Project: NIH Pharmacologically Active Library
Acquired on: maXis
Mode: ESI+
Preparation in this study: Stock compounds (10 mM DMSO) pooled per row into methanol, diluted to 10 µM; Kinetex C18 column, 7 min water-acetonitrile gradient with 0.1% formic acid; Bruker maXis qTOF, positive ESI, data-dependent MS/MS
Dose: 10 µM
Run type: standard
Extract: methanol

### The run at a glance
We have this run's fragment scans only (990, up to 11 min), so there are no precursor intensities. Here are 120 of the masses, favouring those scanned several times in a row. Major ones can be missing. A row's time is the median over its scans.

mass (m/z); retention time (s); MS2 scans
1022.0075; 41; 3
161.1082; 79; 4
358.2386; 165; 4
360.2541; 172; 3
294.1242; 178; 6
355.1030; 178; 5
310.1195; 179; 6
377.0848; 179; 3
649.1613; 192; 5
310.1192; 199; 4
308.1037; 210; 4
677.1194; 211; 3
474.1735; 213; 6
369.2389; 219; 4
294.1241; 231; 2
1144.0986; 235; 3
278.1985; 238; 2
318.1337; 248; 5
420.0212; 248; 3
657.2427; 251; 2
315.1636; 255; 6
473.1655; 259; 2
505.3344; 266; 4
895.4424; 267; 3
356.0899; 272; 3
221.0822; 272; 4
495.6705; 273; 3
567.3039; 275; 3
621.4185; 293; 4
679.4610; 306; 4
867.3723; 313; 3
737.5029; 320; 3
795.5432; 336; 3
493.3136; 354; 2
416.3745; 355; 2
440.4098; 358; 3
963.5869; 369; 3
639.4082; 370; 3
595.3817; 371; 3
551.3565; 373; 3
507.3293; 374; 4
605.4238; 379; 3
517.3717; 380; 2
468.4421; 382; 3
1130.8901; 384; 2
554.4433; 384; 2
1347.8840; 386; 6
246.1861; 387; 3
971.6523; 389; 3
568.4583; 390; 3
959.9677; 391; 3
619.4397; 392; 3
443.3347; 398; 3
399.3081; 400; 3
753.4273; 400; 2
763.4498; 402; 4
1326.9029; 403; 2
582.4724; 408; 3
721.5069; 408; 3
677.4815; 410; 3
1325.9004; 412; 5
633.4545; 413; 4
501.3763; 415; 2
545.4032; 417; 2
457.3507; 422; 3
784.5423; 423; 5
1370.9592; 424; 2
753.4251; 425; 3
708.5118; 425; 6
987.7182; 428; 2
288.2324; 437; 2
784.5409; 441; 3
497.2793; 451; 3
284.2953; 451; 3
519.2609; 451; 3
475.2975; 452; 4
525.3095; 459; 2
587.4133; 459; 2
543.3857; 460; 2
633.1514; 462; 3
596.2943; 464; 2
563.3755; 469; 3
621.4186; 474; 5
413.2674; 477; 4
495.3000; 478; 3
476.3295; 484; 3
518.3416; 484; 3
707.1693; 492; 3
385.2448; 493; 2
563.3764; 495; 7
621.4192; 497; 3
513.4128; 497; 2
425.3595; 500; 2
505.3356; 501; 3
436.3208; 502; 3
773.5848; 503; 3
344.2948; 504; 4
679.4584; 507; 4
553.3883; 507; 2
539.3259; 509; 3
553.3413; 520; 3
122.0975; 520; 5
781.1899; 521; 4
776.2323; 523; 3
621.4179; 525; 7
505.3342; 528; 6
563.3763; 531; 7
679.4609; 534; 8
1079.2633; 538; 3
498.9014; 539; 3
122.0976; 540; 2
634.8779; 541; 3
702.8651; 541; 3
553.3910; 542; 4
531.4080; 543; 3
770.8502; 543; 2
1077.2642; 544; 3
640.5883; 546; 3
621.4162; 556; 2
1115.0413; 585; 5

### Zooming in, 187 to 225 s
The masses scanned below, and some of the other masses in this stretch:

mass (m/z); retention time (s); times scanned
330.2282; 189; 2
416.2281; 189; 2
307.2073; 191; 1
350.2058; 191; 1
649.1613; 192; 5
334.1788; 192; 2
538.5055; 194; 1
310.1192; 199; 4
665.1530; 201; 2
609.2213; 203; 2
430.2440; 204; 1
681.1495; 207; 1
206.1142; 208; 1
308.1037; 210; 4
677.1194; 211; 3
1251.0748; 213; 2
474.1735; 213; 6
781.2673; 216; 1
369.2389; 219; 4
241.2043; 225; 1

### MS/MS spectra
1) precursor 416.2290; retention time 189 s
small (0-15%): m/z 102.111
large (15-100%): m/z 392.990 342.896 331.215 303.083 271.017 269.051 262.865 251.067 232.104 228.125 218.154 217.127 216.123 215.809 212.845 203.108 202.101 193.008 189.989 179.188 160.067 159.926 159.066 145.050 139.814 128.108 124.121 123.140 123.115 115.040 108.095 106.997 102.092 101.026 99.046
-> C20H34NO8+; most likely C20H33NO8 as [M+H]+. No structure assigned. This scan alone may not settle the call. Confidence 0.88.
Possible structures for C20H33NO8 [M+H]+ (probability): COC(=O)CCC(=O)OCCN1C(C)(C)CC(OC(=O)CCC(=O)O)CC1(C)C (in silico) 14%; not listed 86%
Peaks: 99.046 C5H7O2+; 102.092 C5H12NO+; 106.997 C2H3O5+; 115.040 C5H7O3+; 123.115 C9H15+; 128.108 C7H14NO+; 145.050 C6H9O4+; 159.066 C7H11O4+; 203.108 C13H15O2+; 216.123 C10H18NO4+; 218.154 C14H20NO+; 228.125 C11H18NO4+

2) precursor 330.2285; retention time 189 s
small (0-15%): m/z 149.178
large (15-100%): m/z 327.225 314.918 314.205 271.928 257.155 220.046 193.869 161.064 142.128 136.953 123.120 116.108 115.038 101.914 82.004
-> Composition C17H32NO5+; not identified further. This scan alone may not settle the call. Much of the strong signal is not assigned to this ion.

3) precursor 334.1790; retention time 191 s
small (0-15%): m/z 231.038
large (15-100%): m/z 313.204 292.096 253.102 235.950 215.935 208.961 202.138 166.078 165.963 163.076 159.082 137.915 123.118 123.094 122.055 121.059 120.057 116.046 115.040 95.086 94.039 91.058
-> Composition C20H25NNaO2+; not identified further. Another ion of the same compound would help confirm this. Much of the strong signal is not assigned to this ion.

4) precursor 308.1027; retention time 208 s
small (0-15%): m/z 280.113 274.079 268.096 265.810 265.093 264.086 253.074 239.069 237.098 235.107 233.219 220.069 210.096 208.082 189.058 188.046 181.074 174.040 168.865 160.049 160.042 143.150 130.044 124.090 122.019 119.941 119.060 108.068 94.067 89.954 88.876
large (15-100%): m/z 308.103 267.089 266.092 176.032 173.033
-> C17H14N3O3+; most likely C17H13N3O3 as [M+H]+. No structure assigned. Confidence 0.85. Likely class: Diazanaphthalenes. This scan alone may not settle the call.
Peaks: 94.067 C6H8N+; 119.060 C7H7N2+; 160.049 C8H6N3O+; 173.033 C9H5N2O2+; 176.032 C9H6NO3+; 188.046 C9H6N3O2+; 220.069 C10H10N3O3+ loss of C7H4; 239.069 C15H11O3+ loss of C2H3N3; 266.092 C15H12N3O2+ loss of C2H2O; 308.103 precursor

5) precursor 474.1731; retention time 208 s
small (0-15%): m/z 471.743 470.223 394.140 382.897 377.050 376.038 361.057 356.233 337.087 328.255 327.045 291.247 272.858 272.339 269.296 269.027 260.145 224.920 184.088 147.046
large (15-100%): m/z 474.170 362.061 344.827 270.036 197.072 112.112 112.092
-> [M+H]+ of C28H27NO4S; best candidate, uncertain: raloxifene, O=C(c1ccc(OCCN2CCCCC2)cc1)c1c(-c2ccc(O)cc2)sc2cc(O)ccc12. Confidence 0.58. Likely class: Organooxygen compounds.
Possible structures for C28H27NO4S [M+H]+ (probability): raloxifene, O=C(c1ccc(OCCN2CCCCC2)cc1)c1c(-c2ccc(O)cc2)sc2cc(O)ccc12 58%; not listed 42%
Peaks: 112.112 C7H14N+; 147.046 C6H11O2S+; 269.027 C15H9O3S+; 327.045 C21H11O2S+; 394.140 C26H20NO3+; 474.170 precursor

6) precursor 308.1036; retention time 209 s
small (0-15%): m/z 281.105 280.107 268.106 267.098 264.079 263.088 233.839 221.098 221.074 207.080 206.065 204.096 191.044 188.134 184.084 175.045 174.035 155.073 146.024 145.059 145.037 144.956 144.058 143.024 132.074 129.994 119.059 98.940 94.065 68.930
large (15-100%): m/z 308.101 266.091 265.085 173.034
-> C17H14N3O3+; most likely C17H13N3O3 as [M+H]+. No structure assigned. Confidence 0.86. Likely class: Diazanaphthalenes.
Peaks: 94.065 C6H8N+; 119.059 C7H7N2+; 145.037 C8H5N2O+; 173.034 C9H5N2O2+; 191.044 C9H7N2O3+; 207.080 C15H11O+; 221.098 C16H13O+ loss of CHN3O2; 264.079 C15H10N3O2+ loss of C2H4O; 266.091 C15H12N3O2+ loss of C2H2O; 280.107 C16H14N3O2+ loss of CO; 308.101 precursor

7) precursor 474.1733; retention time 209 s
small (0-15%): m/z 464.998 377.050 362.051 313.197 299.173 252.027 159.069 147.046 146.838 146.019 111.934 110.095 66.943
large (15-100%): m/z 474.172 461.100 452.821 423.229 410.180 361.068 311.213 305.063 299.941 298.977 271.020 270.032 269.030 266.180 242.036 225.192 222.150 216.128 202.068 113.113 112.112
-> [M+H]+ of C28H27NO4S; best candidate, uncertain: raloxifene, O=C(c1ccc(OCCN2CCCCC2)cc1)c1c(-c2ccc(O)cc2)sc2cc(O)ccc12. This scan alone may not settle the call. Confidence 0.54.
Possible structures for C28H27NO4S [M+H]+ (probability): raloxifene, O=C(c1ccc(OCCN2CCCCC2)cc1)c1c(-c2ccc(O)cc2)sc2cc(O)ccc12 54%; O=C(c1ccc(OCCN2CCCCC2)cc1)c1c(-c2ccc(O)cc2)sc2cccc(O)c12 3%; not listed 43%
Peaks: 110.095 C7H12N+; 112.112 C7H14N+; 147.046 C6H11O2S+; 202.068 C12H12NS+; 305.063 C19H13O2S+; 313.197 C24H25+; 361.068 C25H13OS+; 362.051 C20H12NO4S+; 474.172 precursor

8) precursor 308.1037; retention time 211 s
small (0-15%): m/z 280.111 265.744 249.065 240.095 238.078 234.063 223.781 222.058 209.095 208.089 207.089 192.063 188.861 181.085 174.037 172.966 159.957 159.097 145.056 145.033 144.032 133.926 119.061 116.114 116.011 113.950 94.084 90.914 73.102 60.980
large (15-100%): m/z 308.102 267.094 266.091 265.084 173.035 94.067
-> C17H14N3O3+; most likely C17H13N3O3 as [M+H]+. No structure assigned. Confidence 0.85. Likely class: Diazanaphthalenes. This scan alone may not settle the call.
Peaks: 119.061 C7H7N2+; 173.035 C9H5N2O2+; 192.063 C10H10NO3+; 207.089 C14H11N2+; 209.095 C15H13O+ loss of C2HN3O2; 234.063 C14H8N3O+ loss of C3H6O2; 249.065 C15H9N2O2+ loss of C2H5NO; 266.091 C15H12N3O2+ loss of C2H2O; 308.102 precursor

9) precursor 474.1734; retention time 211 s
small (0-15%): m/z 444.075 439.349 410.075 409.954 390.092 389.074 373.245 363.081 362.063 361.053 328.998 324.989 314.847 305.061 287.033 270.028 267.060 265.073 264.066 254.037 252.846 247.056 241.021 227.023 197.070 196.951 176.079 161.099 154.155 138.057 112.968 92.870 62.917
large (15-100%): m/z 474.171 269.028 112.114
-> [M+H]+ of C28H27NO4S; best candidate, uncertain: raloxifene, O=C(c1ccc(OCCN2CCCCC2)cc1)c1c(-c2ccc(O)cc2)sc2cc(O)ccc12. Confidence 0.58. Likely class: Organooxygen compounds.
Possible structures for C28H27NO4S [M+H]+ (probability): raloxifene, O=C(c1ccc(OCCN2CCCCC2)cc1)c1c(-c2ccc(O)cc2)sc2cc(O)ccc12 58%; O=C(c1ccc(OCCN2CCCCC2)cc1)c1c(-c2ccc(O)cc2)sc2cccc(O)c12 3%; O=C(c1ccc(OCCN2CCCCC2)cc1)c1c(O)ccc2cc(-c3ccc(O)cc3)sc12 3%; not listed 36%
Peaks: 112.968 C4HO2S+; 138.057 C4H12NO2S+; 161.099 C8H17OS+; 305.061 C19H13O2S+; 361.053 C21H13O4S+; 363.081 C25H15OS+; 390.092 C26H16NOS+; 474.171 precursor

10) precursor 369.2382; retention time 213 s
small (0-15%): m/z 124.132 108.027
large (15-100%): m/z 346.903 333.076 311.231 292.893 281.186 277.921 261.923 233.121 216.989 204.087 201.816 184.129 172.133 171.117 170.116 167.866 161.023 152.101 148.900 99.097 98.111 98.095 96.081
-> Tentatively Perindopril, CCCC(NC(C)C(=O)N1C(C(=O)O)CC2CCCCC21)C(=O)OCC or a related isomer (C19H32N2O5, [M+H]+). Confidence 0.58. Likely class: Carboxylic acids and derivatives.
Peaks: 96.081 C6H10N+; 98.095 C6H12N+; 161.023 C9H5O3+; 170.116 C9H16NO2+; 171.117 C13H15+; 172.133 C9H18NO2+; 204.087 C8H14NO5+; 281.186 C15H25N2O3+ loss of C4H8O2; 311.231 C17H31N2O3+ loss of C2H2O2

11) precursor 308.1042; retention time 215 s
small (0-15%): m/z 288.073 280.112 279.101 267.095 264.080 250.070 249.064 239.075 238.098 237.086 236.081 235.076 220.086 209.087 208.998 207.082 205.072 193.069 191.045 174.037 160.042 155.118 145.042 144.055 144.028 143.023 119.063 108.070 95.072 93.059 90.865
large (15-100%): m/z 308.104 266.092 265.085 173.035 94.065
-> C17H14N3O3+; most likely C17H13N3O3 as [M+H]+. No structure assigned. Confidence 0.87. Likely class: Diazanaphthalenes.
Peaks: 94.065 C6H8N+; 144.055 C8H6N3+; 173.035 C9H5N2O2+; 191.045 C9H7N2O3+; 236.081 C14H10N3O+ loss of C3H4O2; 266.092 C15H12N3O2+ loss of C2H2O; 308.104 precursor

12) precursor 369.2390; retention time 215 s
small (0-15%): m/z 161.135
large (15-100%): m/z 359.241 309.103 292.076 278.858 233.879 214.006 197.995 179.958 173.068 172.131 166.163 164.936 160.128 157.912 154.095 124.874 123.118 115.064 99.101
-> Composition C19H33N2O5+; not identified further. This scan alone may not settle the call. Much of the strong signal is not assigned to this ion.

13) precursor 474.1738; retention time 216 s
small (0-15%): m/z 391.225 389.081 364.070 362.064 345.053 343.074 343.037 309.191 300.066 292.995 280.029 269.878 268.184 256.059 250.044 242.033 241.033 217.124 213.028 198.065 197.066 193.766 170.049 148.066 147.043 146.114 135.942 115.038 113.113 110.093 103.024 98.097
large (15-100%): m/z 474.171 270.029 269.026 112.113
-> [M+H]+ of C28H27NO4S; best candidate, uncertain: raloxifene, O=C(c1ccc(OCCN2CCCCC2)cc1)c1c(-c2ccc(O)cc2)sc2cc(O)ccc12. Confidence 0.58. Likely class: Organooxygen compounds.
Possible structures for C28H27NO4S [M+H]+ (probability): raloxifene, O=C(c1ccc(OCCN2CCCCC2)cc1)c1c(-c2ccc(O)cc2)sc2cc(O)ccc12 58%; O=C(c1ccc(OCCN2CCCCC2)cc1)c1c(-c2ccc(O)cc2)sc2ccc(O)cc12 6%; O=C(c1ccc(OCCN2CCCCC2)cc1)c1c(-c2ccc(O)cc2)sc2cccc(O)c12 4%; not listed 32%
Peaks: 98.097 C6H12N+; 112.113 C7H14N+; 115.038 C5H7O3+; 147.043 C9H7O2+; 170.049 C4H12NO4S+; 241.033 C14H9O2S+; 256.059 C14H10NO4+; 269.026 C15H9O3S+; 343.074 C22H15O2S+; 345.053 C21H13O3S+; 389.081 C23H17O4S+ loss of C5H11N; 474.171 precursor

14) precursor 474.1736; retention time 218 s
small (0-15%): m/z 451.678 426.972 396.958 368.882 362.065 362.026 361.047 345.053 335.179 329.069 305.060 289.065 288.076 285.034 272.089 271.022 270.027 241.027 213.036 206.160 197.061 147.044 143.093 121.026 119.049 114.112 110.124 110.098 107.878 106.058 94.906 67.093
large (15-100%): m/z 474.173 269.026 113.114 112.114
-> [M+H]+ of C28H27NO4S; best candidate, uncertain: raloxifene, O=C(c1ccc(OCCN2CCCCC2)cc1)c1c(-c2ccc(O)cc2)sc2cc(O)ccc12. Confidence 0.58. Likely class: Organooxygen compounds.
Possible structures for C28H27NO4S [M+H]+ (probability): raloxifene, O=C(c1ccc(OCCN2CCCCC2)cc1)c1c(-c2ccc(O)cc2)sc2cc(O)ccc12 58%; CC(COc1ccc(C(=O)c2c(-c3ccc(O)cc3)sc3cc(O)ccc23)cc1)N1CCCC1 5%; not listed 37%
Peaks: 110.098 C7H12N+; 112.114 C7H14N+; 119.049 C8H7O+; 147.044 C9H7O2+; 213.036 C13H9OS+; 272.089 C15H14NO4+; 305.060 C19H13O2S+; 474.173 precursor

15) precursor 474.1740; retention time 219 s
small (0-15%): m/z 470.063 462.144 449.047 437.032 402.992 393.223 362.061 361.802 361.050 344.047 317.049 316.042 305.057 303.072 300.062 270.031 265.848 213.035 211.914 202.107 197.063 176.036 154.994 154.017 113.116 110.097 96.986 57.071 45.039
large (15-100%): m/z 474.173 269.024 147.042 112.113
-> [M+H]+ of C28H27NO4S; best candidate, uncertain: raloxifene, O=C(c1ccc(OCCN2CCCCC2)cc1)c1c(-c2ccc(O)cc2)sc2cc(O)ccc12. Confidence 0.58. Likely class: Organooxygen compounds.
Possible structures for C28H27NO4S [M+H]+ (probability): raloxifene, O=C(c1ccc(OCCN2CCCCC2)cc1)c1c(-c2ccc(O)cc2)sc2cc(O)ccc12 58%; CC(COc1ccc(C(=O)c2c(-c3ccc(O)cc3)sc3cc(O)ccc23)cc1)N1CCCC1 6%; O=C(c1ccc(OCCN2CCCCC2)cc1)c1c(-c2ccc(O)cc2)sc2cccc(O)c12 4%; not listed 32%
Peaks: 57.071 C4H9+; 110.097 C7H12N+; 112.113 C7H14N+; 147.042 C9H7O2+; 154.017 C3H8NO4S+; 176.036 C6H10NO3S+; 197.063 C10H13O2S+; 202.107 C9H16NO4+; 213.035 C13H9OS+; 300.062 C19H10NO3+; 316.042 C19H10NO2S+; 361.050 C21H13O4S+; 474.173 precursor

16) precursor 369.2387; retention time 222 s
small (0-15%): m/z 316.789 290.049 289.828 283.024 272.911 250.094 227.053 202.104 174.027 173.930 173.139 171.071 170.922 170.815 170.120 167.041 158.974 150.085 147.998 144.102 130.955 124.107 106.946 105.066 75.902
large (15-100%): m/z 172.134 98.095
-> Tentatively Perindopril, CCCC(NC(C)C(=O)N1C(C(=O)O)CC2CCCCC21)C(=O)OCC or a related isomer (C19H32N2O5, [M+H]+). Confidence 0.58. Likely class: Carboxylic acids and derivatives.
Peaks: 98.095 C6H12N+; 105.066 C3H9N2O2+; 144.102 C7H14NO2+; 172.134 C9H18NO2+; 202.104 C9H16NO4+

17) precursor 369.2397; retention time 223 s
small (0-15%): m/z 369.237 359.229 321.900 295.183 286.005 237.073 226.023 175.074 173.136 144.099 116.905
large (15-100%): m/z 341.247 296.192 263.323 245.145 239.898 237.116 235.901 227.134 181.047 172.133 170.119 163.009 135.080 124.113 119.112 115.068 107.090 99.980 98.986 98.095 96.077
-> Tentatively Perindopril, CCCC(NC(C)C(=O)N1C(C(=O)O)CC2CCCCC21)C(=O)OCC or a related isomer (C19H32N2O5, [M+H]+).

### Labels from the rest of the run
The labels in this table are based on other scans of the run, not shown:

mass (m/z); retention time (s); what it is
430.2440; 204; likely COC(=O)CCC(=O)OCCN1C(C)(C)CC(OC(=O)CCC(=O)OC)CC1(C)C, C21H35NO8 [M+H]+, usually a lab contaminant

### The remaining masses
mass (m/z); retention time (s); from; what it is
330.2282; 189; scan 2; probably C17H32NO5+ (the spectrum may be mixed)
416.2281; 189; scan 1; probably C20H33NO8 [M+H]+
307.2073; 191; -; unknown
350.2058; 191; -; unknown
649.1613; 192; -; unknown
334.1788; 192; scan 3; probably C20H25NNaO2+ (the spectrum may be mixed)
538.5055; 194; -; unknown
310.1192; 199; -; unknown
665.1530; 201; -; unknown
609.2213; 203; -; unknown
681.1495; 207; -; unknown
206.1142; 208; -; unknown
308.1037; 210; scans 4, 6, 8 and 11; probably C17H13N3O3 [M+H]+
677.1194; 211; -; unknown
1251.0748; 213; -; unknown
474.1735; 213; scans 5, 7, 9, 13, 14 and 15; tentatively raloxifene, C28H27NO4S [M+H]+
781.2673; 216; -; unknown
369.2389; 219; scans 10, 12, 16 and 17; tentatively Perindopril or an isomer, C19H32N2O5 [M+H]+
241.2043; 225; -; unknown